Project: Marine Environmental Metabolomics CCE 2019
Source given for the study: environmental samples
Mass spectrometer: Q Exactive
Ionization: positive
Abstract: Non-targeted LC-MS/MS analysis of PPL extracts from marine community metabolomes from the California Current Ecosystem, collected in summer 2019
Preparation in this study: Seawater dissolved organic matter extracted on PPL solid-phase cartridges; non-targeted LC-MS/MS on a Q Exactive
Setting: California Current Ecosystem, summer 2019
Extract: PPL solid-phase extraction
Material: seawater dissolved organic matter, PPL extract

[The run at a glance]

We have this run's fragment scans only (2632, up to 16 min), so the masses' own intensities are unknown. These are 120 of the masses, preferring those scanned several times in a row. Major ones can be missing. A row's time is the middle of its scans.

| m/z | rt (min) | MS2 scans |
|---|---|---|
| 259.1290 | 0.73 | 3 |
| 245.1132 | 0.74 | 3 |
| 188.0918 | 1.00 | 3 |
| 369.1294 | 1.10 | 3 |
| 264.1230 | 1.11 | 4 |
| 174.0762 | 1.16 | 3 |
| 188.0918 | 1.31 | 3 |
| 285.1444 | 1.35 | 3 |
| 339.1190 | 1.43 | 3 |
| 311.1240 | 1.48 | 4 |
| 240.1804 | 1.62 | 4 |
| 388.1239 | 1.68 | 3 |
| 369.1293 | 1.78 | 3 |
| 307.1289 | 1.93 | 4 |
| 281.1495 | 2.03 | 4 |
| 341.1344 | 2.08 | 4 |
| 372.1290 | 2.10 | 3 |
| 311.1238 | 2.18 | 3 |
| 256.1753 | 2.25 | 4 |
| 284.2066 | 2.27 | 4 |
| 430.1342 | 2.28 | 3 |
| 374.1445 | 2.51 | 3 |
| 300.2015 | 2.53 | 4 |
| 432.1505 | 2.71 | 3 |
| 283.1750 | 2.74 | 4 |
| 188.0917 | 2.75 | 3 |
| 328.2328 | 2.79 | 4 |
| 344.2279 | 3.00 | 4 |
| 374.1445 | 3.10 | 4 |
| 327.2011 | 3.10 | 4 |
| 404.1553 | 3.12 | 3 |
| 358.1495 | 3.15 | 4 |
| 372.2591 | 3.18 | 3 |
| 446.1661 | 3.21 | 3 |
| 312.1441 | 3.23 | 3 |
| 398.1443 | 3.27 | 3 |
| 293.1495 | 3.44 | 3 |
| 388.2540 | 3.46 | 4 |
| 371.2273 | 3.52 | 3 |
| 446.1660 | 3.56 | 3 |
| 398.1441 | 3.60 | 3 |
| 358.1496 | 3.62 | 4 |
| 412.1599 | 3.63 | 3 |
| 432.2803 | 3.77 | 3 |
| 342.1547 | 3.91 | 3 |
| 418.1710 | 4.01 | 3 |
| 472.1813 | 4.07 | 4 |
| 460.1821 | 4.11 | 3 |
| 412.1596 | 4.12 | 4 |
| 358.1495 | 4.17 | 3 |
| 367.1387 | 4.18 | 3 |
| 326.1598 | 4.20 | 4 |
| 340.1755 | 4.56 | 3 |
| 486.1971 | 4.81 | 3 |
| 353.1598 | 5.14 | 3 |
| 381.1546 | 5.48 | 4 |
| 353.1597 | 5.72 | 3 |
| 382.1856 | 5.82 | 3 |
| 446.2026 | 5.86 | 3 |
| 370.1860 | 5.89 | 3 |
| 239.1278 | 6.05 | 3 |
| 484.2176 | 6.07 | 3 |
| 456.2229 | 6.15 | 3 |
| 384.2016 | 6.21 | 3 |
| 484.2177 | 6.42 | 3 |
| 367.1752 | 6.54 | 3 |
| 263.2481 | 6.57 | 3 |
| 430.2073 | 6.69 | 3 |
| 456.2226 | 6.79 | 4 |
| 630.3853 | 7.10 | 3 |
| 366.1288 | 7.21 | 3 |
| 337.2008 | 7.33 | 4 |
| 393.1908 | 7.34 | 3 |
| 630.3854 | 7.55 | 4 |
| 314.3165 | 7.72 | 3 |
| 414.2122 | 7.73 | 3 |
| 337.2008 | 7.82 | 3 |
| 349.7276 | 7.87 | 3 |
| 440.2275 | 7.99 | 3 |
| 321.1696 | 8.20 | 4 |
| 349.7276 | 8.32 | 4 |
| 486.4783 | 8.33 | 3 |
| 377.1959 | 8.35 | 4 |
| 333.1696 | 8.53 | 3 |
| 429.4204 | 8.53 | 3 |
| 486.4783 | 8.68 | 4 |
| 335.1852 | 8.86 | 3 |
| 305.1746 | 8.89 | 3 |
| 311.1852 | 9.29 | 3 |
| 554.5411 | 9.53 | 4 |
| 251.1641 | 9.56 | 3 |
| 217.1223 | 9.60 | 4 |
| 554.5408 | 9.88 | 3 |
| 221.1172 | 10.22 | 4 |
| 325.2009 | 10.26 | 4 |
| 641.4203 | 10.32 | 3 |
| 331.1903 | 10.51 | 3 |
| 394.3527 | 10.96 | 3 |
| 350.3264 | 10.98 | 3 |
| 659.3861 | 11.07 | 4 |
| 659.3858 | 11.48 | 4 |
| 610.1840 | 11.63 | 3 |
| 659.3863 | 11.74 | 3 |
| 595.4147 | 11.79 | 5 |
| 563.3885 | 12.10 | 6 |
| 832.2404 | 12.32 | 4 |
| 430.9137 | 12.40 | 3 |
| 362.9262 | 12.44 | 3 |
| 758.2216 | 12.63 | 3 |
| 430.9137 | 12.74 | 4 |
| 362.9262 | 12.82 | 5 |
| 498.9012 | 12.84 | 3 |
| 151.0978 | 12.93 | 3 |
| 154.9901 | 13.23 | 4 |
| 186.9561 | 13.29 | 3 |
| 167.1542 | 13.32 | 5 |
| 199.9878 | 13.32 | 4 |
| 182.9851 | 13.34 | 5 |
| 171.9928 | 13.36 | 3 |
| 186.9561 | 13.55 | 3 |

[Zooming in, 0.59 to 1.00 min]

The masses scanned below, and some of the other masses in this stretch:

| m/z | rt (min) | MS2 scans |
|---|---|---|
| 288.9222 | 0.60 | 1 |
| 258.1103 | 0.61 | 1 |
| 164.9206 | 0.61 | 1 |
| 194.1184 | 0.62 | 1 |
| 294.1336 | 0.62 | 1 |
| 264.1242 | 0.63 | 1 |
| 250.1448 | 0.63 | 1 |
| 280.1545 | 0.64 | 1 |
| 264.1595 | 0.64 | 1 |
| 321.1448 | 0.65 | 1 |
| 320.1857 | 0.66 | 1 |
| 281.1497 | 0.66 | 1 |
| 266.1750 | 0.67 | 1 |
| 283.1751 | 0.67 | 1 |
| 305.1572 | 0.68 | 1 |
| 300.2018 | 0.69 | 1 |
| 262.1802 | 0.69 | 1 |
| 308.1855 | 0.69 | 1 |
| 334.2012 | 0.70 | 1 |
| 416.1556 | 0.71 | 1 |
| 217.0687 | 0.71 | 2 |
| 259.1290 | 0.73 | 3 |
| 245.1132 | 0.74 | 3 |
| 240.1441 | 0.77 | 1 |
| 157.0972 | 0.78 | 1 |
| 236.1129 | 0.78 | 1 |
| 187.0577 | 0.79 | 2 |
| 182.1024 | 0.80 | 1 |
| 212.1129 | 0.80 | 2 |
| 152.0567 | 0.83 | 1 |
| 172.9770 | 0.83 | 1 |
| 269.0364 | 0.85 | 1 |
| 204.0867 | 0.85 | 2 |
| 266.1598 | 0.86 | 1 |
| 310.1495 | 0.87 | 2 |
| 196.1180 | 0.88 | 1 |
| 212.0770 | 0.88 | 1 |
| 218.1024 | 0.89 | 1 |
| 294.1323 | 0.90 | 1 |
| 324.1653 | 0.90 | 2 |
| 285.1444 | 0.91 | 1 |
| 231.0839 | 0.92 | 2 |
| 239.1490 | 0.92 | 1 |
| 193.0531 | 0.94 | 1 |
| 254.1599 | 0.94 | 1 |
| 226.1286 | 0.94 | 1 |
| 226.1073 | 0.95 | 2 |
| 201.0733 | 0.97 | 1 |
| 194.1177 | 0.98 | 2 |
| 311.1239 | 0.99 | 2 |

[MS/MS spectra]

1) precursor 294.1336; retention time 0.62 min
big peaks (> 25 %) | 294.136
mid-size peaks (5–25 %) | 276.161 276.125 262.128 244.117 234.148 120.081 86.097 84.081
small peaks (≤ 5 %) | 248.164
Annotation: Best ion formula, uncertain: C15H20NO5+. Another ion of the same compound would help confirm this.

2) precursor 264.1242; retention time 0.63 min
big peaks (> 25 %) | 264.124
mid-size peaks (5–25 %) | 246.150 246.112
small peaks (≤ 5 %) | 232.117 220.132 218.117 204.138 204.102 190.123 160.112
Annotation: The ion is C14H18NO4+.

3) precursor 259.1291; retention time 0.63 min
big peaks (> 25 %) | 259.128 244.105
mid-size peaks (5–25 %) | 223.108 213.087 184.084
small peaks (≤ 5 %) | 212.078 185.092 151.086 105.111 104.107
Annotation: Ion C11H19N2O5+, likely [M+H]+ of C11H18N2O5; structure open.
Peak assignments: m/z 259.128 C11H19N2O5+ (precursor); m/z 244.105 C10H16N2O5+•; m/z 223.108 C11H15N2O3+ (loss of 2 H2O); m/z 213.087 C9H13N2O4+ (loss of C2H6O); m/z 185.092 C8H13N2O3+ (loss of C3H6O2); m/z 184.084 C8H12N2O3+•; m/z 151.086 C8H11N2O+ (loss of C3H8O4); m/z 104.107 C5H14NO+ (loss of C6H5NO4)
Chance of each structure for C11H18N2O5 [M+H]+: aplysiapalythine C, CN=C1CC(O)(CO)CC(NCC(=O)O)=C1OC, p=0.29; COC1=C(NC=C(O)CO)CC(O)(CO)CC1=N (in silico), p=0.06; not listed, p=0.65

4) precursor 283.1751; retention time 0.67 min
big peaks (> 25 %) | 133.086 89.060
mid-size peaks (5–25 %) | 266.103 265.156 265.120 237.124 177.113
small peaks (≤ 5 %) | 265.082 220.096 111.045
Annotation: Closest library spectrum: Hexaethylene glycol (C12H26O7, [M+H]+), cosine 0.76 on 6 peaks; too weak to name it. Formula candidates: C12H27O7+, score 0.65. If right, neutral C12H26O7, [M+H]+. Assuming C12H27O7+: peaks explained: 177.113 C8H17O4+, 111.045 C6H7O2+, 89.060 C4H9O2+.

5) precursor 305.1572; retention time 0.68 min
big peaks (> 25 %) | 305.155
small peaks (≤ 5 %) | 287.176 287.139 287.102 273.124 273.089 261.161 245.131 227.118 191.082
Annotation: Not annotated.

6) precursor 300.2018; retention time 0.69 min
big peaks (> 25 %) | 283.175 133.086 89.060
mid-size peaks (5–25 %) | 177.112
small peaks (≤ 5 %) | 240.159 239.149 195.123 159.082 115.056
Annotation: Best structure, with high confidence: Hexaethylene glycol, OCCOCCOCCOCCOCCOCCO (C12H26O7, [M+NH4]+).
Peak assignments: m/z 283.175 C12H27O7+ (loss of NH3); m/z 239.149 C10H23O6+ from *OCCOCCOCCOCCOCCO; m/z 89.060 C4H9O2+ from *CCOCCO
Chance of each structure for C12H26O7 [M+NH4]+: Hexaethylene glycol, OCCOCCOCCOCCOCCOCCO, p=0.94; not listed, p=0.06

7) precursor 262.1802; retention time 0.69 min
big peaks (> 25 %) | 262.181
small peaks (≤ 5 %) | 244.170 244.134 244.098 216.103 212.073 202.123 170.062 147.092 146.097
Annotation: Ion C16H24NO2+, likely [M+H]+ of C16H23NO2; structure open.

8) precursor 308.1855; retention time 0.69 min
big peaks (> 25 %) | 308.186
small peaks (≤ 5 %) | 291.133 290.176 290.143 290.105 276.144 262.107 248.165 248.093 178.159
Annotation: Ion C17H26NO4+, likely [M+H]+ of C17H25NO4; structure open. A better scan would help confirm this.
Peak assignments: m/z 308.186 C17H26NO4+ (precursor); m/z 290.176 C17H24NO3+ (loss of H2O); m/z 248.165 C15H22NO2+ (loss of C2H4O2); m/z 178.159 C12H20N+ (loss of C5H6O4)

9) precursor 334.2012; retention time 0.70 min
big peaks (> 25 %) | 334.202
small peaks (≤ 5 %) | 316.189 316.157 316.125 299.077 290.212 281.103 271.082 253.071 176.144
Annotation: Best ion formula, uncertain: C19H28NO4+.

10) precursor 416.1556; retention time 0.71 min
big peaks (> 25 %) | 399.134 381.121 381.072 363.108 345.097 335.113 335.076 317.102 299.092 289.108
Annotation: Ion C18H26NO10+, likely [M+NH4]+ of C18H22O10; structure open.
Peak assignments: m/z 363.108 C18H19O8+ (loss of 2 H2O + NH3); m/z 345.097 C18H17O7+; m/z 335.113 C17H19O7+; m/z 317.102 C17H17O6+; m/z 299.092 C17H15O5+; m/z 289.108 C16H17O5+

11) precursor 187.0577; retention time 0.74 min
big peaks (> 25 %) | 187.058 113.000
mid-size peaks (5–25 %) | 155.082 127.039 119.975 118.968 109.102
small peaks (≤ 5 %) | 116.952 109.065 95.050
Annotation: Ion C6H12NaO5+, likely [M+Na]+ of C6H12O5; structure open.

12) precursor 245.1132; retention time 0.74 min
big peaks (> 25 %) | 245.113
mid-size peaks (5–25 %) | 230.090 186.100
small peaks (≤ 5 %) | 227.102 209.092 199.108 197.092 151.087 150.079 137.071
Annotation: Likely Palythine, COC1=C(NCC(=O)O)CC(O)(CO)CC1=N (C10H16N2O5, [M+H]+). Likely class: Carboxylic acids and derivatives.
Peak assignments: m/z 245.113 C10H17N2O5+ (precursor); m/z 230.090 C9H14N2O5+•; m/z 209.092 C10H13N2O3+ (loss of 2 H2O); m/z 199.108 C9H15N2O3+ (loss of CH2O2); m/z 197.092 C9H13N2O3+ (loss of CH4O2); m/z 151.087 C8H11N2O+ (loss of C2H6O4); m/z 137.071 C7H9N2O+ (loss of C3H8O4)
Chance of each structure for C10H16N2O5 [M+H]+: Palythine, COC1=C(NCC(=O)O)CC(O)(CO)CC1=N, p=0.79; not listed, p=0.21

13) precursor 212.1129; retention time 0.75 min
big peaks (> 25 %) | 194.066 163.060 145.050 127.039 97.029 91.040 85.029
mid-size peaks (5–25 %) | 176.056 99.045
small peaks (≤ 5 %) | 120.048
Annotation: [M+NH4]+ of C7H14O6; a weak lead is Methyl beta-galactoside, COC1OC(CO)C(O)C(O)C1O or something close to it.
Peak assignments: m/z 163.060 C6H11O5+; m/z 145.050 C6H9O4+; m/z 127.039 C6H7O3+; m/z 99.045 C5H7O2+; m/z 97.029 C5H5O2+; m/z 91.040 C3H7O3+ (loss of C4H11NO3); m/z 85.029 C4H5O2+

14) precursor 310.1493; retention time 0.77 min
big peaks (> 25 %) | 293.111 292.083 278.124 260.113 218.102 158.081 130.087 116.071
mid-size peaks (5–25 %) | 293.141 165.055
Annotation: Ion C12H24NO8+, likely [M+H]+ of C12H23NO8; structure open.
Peak assignments: m/z 278.124 C11H20NO7+ (loss of CH4O); m/z 260.113 C11H18NO6+; m/z 218.102 C9H16NO5+ (loss of C3H8O3); m/z 165.055 C9H9O3+; m/z 158.081 C7H12NO3+ (loss of C5H12O5); m/z 130.087 C6H12NO2+ (loss of C6H12O6); m/z 116.071 C5H10NO2+ (loss of C7H14O6)

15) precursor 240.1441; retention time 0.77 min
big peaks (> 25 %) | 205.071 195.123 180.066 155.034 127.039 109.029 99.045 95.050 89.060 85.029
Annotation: Best ion formula, uncertain: C9H22NO6+. Another ion of the same compound would help confirm this.

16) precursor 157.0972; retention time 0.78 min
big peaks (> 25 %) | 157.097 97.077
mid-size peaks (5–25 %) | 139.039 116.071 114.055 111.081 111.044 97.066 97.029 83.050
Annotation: Ion C7H13N2O2+, likely [M+H]+ of C7H12N2O2; structure open.
Peak assignments: m/z 157.097 C7H13N2O2+ (precursor); m/z 116.071 C5H10NO2+ (loss of C2H3N); m/z 114.055 C5H8NO2+ (loss of C2H5N); m/z 111.044 C6H7O2+ (loss of CH6N2); m/z 97.077 C5H9N2+ (loss of C2H4O2); m/z 97.066 C6H9O+ (loss of CH4N2O); m/z 97.029 C5H5O2+ (loss of C2H8N2); m/z 83.050 C5H7O+ (loss of C2H6N2O)

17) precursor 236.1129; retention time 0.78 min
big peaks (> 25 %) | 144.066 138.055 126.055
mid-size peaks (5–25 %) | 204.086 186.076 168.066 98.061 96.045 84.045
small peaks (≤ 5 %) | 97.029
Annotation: [M+H]+ of C9H17NO6; probably Methyl 2-acetamido-2-deoxy-glucopyranoside, COC1OC(CO)C(O)C(O)C1NC(C)=O or a near isomer. Likely class: Organooxygen compounds.
Peak assignments: m/z 204.086 C8H14NO5+ (loss of CH4O); m/z 186.076 C8H12NO4+; m/z 168.066 C8H10NO3+; m/z 144.066 C6H10NO3+ (loss of C3H8O3); m/z 138.055 C7H8NO2+; m/z 126.055 C6H8NO2+; m/z 98.061 C5H8NO+ (loss of C4H10O5); m/z 97.029 C5H5O2+; m/z 96.045 C5H6NO+; m/z 84.045 C4H6NO+ (loss of C5H12O5)

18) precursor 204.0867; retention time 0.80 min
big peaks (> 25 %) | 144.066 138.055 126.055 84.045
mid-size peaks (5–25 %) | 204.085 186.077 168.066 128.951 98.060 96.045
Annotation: The ion is C8H14NO5+. Possibly formed in the source.
Peak assignments: m/z 204.085 C8H14NO5+ (precursor); m/z 186.077 C8H12NO4+ (loss of H2O); m/z 168.066 C8H10NO3+ (loss of 2 H2O); m/z 144.066 C6H10NO3+ (loss of C2H4O2); m/z 138.055 C7H8NO2+; m/z 126.055 C6H8NO2+ (loss of C2H6O3); m/z 98.060 C5H8NO+ (loss of C3H6O4); m/z 96.045 C5H6NO+ (loss of C3H8O4); m/z 84.045 C4H6NO+ (loss of C4H8O4)

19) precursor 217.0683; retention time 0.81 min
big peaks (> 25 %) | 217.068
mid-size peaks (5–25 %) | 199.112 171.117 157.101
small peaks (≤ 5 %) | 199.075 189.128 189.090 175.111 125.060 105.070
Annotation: Best ion formula, uncertain: C7H14NaO6+. A better scan would help confirm this.

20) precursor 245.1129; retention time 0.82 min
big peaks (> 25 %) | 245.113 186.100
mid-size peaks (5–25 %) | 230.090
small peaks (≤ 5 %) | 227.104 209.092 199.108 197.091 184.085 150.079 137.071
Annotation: Likely Palythine, COC1=C(NCC(=O)O)CC(O)(CO)CC1=N (C10H16N2O5, [M+H]+). Likely class: Carboxylic acids and derivatives.
Peak assignments: m/z 245.113 C10H17N2O5+ (precursor); m/z 230.090 C9H14N2O5+•; m/z 227.104 C10H15N2O4+ (loss of H2O); m/z 209.092 C10H13N2O3+ (loss of 2 H2O); m/z 199.108 C9H15N2O3+ (loss of CH2O2); m/z 137.071 C7H9N2O+ (loss of C3H8O4)
Chance of each structure for C10H16N2O5 [M+H]+: Palythine, COC1=C(NCC(=O)O)CC(O)(CO)CC1=N, p=0.79; not listed, p=0.21

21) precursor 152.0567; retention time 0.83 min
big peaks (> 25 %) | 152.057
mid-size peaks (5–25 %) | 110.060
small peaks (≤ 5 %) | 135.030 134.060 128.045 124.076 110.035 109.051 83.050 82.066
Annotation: Precursor loses NH3 to 135.030. Fragments with one fitting formula: 135.030 C5H3N4O+, 110.060 C6H8NO+, 110.035 C4H4N3O+, 109.051 C4H5N4+, 83.050 C5H7O+, 82.066 C5H8N+.

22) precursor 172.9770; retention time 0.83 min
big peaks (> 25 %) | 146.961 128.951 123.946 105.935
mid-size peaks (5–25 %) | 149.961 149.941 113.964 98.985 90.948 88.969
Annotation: Reads as inorganic or metal-containing ion.

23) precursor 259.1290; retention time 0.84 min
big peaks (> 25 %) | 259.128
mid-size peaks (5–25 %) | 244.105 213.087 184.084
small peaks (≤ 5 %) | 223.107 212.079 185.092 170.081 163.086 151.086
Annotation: Ion C11H19N2O5+, likely [M+H]+ of C11H18N2O5; structure open.
Peak assignments: m/z 259.128 C11H19N2O5+ (precursor); m/z 223.107 C11H15N2O3+ (loss of 2 H2O); m/z 213.087 C9H13N2O4+ (loss of C2H6O); m/z 185.092 C8H13N2O3+ (loss of C3H6O2); m/z 184.084 C8H12N2O3+•; m/z 170.081 C8H12NO3+ (loss of C3H7NO2); m/z 163.086 C9H11N2O+; m/z 151.086 C8H11N2O+ (loss of C3H8O4)
Chance of each structure for C11H18N2O5 [M+H]+: aplysiapalythine C, CN=C1CC(O)(CO)CC(NCC(=O)O)=C1OC, p=0.29; COC1=C(NC=C(O)CO)CC(O)(CO)CC1=N (in silico), p=0.06; not listed, p=0.65

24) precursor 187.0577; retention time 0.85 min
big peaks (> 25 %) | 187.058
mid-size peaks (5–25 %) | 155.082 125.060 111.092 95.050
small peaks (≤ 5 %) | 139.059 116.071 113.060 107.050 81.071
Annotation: The ion is C6H12NaO5+. A better scan would help confirm this.

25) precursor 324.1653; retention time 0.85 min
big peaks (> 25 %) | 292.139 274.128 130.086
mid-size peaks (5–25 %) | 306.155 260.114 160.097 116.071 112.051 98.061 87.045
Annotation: The ion is C13H26NO8+. Likely class: Organooxygen compounds.
Peak assignments: m/z 306.155 C13H24NO7+ (loss of H2O); m/z 292.139 C12H22NO7+ (loss of CH4O); m/z 274.128 C12H20NO6+; m/z 260.114 C11H18NO6+; m/z 160.097 C7H14NO3+ (loss of C6H12O5); m/z 130.086 C6H12NO2+ (loss of C7H14O6); m/z 116.071 C5H10NO2+; m/z 98.061 C5H8NO+; m/z 87.045 C4H7O2+

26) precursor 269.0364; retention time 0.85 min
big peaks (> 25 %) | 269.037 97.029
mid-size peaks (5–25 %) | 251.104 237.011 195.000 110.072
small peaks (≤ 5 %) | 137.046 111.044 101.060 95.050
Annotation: Formula candidates: C16H10ClO2+, score 0.72; C15H10O3P+, score 0.10. Precursor loses CH4O to 237.011.

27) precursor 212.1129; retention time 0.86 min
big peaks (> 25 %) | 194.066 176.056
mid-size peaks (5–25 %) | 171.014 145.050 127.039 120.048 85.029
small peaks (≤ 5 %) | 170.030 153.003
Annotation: The ion is C7H18NO6+. A better scan would help confirm this. Much of the strong signal is not assigned to this ion.

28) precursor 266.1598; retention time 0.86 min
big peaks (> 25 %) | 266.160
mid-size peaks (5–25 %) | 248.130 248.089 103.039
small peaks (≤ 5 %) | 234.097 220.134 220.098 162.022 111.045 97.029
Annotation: Probably not a sample metabolite as such: magnesium adduct ion, MgC14H23N2Na+.

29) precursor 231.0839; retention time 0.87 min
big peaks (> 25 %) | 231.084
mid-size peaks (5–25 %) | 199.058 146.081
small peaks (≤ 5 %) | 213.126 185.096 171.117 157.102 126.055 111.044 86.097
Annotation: Precursor loses CH4O to 199.058. Fragments with one fitting formula: 157.102 C12H13+, 126.055 C6H8NO2+.

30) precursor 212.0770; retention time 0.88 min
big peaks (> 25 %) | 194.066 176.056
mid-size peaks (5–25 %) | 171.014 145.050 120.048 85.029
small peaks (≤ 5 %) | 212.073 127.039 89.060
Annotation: Best ion formula, uncertain: C6H14NO7+. Another ion of the same compound would help confirm this.
Peak assignments: m/z 194.066 C6H12NO6+ (loss of H2O); m/z 176.056 C6H10NO5+ (loss of 2 H2O); m/z 85.029 C4H5O2+

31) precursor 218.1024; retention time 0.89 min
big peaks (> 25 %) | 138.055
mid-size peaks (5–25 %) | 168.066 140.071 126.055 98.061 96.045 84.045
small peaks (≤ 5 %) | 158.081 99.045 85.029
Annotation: [M+H-H2O]+ of C9H17NO6; a weak lead is COC1C(CO)OC(O)C(NC(C)=O)C1O or something close to it. Likely class: Organooxygen compounds.
Peak assignments: m/z 168.066 C8H10NO3+; m/z 158.081 C7H12NO3+ (loss of C2H4O2); m/z 140.071 C7H10NO2+ (loss of C2H6O3); m/z 138.055 C7H8NO2+; m/z 126.055 C6H8NO2+ (loss of C3H8O3); m/z 98.061 C5H8NO+ (loss of C4H8O4); m/z 96.045 C5H6NO+ (loss of C4H10O4); m/z 84.045 C4H6NO+ (loss of C5H10O4)
Chance of each structure for C9H17NO6 [M+H-H2O]+: COC1C(CO)OC(O)C(NC(C)=O)C1O, p=0.16; COC1C(O)C(CO)OC(O)C1NC(C)=O, p=0.16; COCC1OC(O)C(NC(C)=O)C(O)C1O, p=0.09; Methyl 2-acetamido-2-deoxy-glucopyranoside, COC1OC(CO)C(O)C(O)C1NC(C)=O, p=0.07; not listed, p=0.52

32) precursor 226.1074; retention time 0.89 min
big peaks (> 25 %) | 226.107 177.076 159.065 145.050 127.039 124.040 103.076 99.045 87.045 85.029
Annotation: Level 4: C11H15NO4 | [M+H]+.
Peak assignments: m/z 226.107 C11H16NO4+ (precursor); m/z 159.065 C7H11O4+ (loss of C4H5N); m/z 145.050 C6H9O4+ (loss of C5H7N); m/z 127.039 C6H7O3+ (loss of C5H9NO); m/z 124.040 C6H6NO2+ (loss of C5H10O2); m/z 103.076 C5H11O2+ (loss of C6H5NO2); m/z 99.045 C5H7O2+ (loss of C6H9NO2); m/z 87.045 C4H7O2+ (loss of C7H9NO2); m/z 85.029 C4H5O2+ (loss of C7H11NO2)

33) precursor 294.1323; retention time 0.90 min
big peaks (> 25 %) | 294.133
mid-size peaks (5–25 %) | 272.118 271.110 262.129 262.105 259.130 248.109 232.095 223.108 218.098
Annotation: Unknown.

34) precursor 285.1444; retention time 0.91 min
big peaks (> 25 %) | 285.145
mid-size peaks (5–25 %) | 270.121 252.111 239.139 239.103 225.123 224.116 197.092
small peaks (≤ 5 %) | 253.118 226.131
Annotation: Likely Palythene, CC=CNC1=C(OC)C(=NCC(=O)O)CC(O)(CO)C1 (C13H20N2O5, [M+H]+). Likely class: Carboxylic acids and derivatives.
Peak assignments: m/z 285.145 C13H21N2O5+ (precursor); m/z 270.121 C12H18N2O5+•; m/z 252.111 C12H16N2O4+•; m/z 239.139 C12H19N2O3+ (loss of CH2O2); m/z 239.103 C11H15N2O4+ (loss of C2H6O); m/z 225.123 C11H17N2O3+ from *N=C1CC(O)(CO)CC(NC=CC)=C1OC; m/z 224.116 C11H16N2O3+•; m/z 197.092 C9H13N2O3+ (loss of C4H8O2)
Chance of each structure for C13H20N2O5 [M+H]+: Palythene, CC=CNC1=C(OC)C(=NCC(=O)O)CC(O)(CO)C1, p=0.75; not listed, p=0.25

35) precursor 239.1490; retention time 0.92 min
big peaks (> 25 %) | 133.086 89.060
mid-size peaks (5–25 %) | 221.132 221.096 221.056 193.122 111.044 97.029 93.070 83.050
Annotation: Formula candidates: C10H23O6+, score 0.73. If right, neutral C10H22O6, [M+H]+. Assuming C10H23O6+: assigned ions: 111.044 C6H7O2+, 97.029 C5H5O2+, 93.070 C7H9+, 89.060 C4H9O2+, 83.050 C5H7O+.

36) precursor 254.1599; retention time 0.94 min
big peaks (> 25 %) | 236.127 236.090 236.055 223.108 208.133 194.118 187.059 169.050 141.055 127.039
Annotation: Best ion formula, uncertain: C10H24NO6+. The call may need more than this one scan.

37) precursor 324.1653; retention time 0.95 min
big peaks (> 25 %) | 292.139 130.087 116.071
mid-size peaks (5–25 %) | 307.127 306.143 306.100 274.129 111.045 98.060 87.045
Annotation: Ion C13H26NO8+, likely [M+H]+ of C13H25NO8; structure open.

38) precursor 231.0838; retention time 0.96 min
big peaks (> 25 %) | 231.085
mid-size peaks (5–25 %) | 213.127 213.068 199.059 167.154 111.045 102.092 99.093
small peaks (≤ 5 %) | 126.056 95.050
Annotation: Precursor loses CH4O to 199.059. Fragments with one fitting formula: 95.050 C6H7O+.

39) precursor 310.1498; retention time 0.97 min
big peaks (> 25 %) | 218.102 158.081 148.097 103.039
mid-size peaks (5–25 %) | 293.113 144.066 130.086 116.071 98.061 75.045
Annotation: Ion C12H24NO8+, likely [M+H]+ of C12H23NO8; structure open.
Peak assignments: m/z 218.102 C9H16NO5+ (loss of C3H8O3); m/z 158.081 C7H12NO3+ (loss of C5H12O5); m/z 148.097 C6H14NO3+ (loss of C6H10O5); m/z 144.066 C6H10NO3+ (loss of C6H14O5); m/z 130.086 C6H12NO2+ (loss of C6H12O6); m/z 116.071 C5H10NO2+ (loss of C7H14O6); m/z 103.039 C4H7O3+; m/z 98.061 C5H8NO+; m/z 75.045 C3H7O2+
Chance of each structure for C12H23NO8 [M+H]+: COC1OC(CC2(CO)NCC(O)C2O)C(O)C(O)C1O, p=0.07; COC1OC(CN2CC(O)C(O)C2CO)C(O)C(O)C1O, p=0.05; not listed, p=0.88

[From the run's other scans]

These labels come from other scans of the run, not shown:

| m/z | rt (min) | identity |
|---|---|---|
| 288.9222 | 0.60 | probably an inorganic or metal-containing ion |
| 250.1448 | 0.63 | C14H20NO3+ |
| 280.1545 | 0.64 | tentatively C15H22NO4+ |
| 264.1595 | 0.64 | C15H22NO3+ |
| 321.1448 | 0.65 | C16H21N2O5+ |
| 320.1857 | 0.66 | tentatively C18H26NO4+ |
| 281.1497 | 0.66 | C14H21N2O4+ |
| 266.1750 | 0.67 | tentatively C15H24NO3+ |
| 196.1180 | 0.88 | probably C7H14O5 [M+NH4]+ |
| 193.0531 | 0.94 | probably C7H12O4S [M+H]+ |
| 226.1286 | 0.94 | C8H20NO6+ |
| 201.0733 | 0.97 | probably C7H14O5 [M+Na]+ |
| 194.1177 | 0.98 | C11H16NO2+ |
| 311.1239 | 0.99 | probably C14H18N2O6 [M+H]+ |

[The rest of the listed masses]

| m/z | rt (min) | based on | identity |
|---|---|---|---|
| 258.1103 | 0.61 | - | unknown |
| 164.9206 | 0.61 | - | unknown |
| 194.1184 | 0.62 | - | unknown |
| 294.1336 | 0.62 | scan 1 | tentatively C15H20NO5+ |
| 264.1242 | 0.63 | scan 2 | probably C14H18NO4+ |
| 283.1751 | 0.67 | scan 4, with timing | probably [M+H]+ of the molecule that gives 300.2018 (Hexaethylene glycol), usually a lab contaminant |
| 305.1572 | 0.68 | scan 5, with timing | probably [M+Na]+ of the molecule that gives 300.2018 (Hexaethylene glycol), usually a lab contaminant |
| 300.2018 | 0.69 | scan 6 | Hexaethylene glycol, C12H26O7 [M+NH4]+, usually a lab contaminant |
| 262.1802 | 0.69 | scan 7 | probably C16H23NO2 [M+H]+ |
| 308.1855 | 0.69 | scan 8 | probably C17H25NO4 [M+H]+ |
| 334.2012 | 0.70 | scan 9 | tentatively C19H28NO4+ |
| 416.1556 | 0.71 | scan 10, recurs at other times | probably C18H22O10 [M+NH4]+ (perhaps background, or a peak's tail) |
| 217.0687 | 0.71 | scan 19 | tentatively C7H14NaO6+ |
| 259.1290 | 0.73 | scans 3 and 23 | probably C11H18N2O5 [M+H]+ |
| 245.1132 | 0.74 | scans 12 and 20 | likely Palythine, C10H16N2O5 [M+H]+ |
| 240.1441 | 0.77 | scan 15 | tentatively C9H22NO6+ |
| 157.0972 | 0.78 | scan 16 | probably C7H12N2O2 [M+H]+ |
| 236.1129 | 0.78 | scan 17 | likely Methyl 2-acetamido-2-deoxy-glucopyranoside or an isomer, C9H17NO6 [M+H]+ |
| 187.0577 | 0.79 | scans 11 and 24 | probably C6H12O5 [M+Na]+ |
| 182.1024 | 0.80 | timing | probably [M+NH4]+ of the molecule that gives 187.0577 (C6H12O5) |
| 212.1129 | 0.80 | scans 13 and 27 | tentatively Methyl beta-galactoside or an isomer, C7H14O6 [M+NH4]+ |
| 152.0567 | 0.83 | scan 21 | unknown |
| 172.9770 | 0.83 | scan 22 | probably an inorganic or metal-containing ion |
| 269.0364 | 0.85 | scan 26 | unknown |
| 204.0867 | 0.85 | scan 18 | C8H14NO5+ |
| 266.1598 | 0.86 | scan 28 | probably a magnesium adduct ion |
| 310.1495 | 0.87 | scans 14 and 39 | probably C12H23NO8 [M+H]+ |
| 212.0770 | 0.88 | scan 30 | tentatively C6H14NO7+ |
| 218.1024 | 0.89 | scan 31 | tentatively COC1C(CO)OC(O)C(NC(C)=O)C1O or an isomer, C9H17NO6 [M+H-H2O]+ |
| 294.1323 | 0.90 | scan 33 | unknown |
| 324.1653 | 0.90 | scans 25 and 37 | probably C13H25NO8 [M+H]+ |
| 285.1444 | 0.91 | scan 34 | likely Palythene, C13H20N2O5 [M+H]+ |
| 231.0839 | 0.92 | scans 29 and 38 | unknown |
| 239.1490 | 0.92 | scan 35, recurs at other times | unknown (perhaps background, or a peak's tail) |
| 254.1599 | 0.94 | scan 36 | tentatively C10H24NO6+ |
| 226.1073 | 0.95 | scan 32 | probably C11H15NO4 [M+H]+ |

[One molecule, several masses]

- At 0.69 min, 3 masses probably come from one molecule, Hexaethylene glycol (C12H26O7), usually a lab contaminant: 300.2018 [M+NH4]+, 283.1751 [M+H]+ and 305.1572 [M+Na]+.
- At 0.79 min, 2 masses probably come from one molecule, C6H12O5: 187.0577 [M+Na]+ and 182.1024 [M+NH4]+.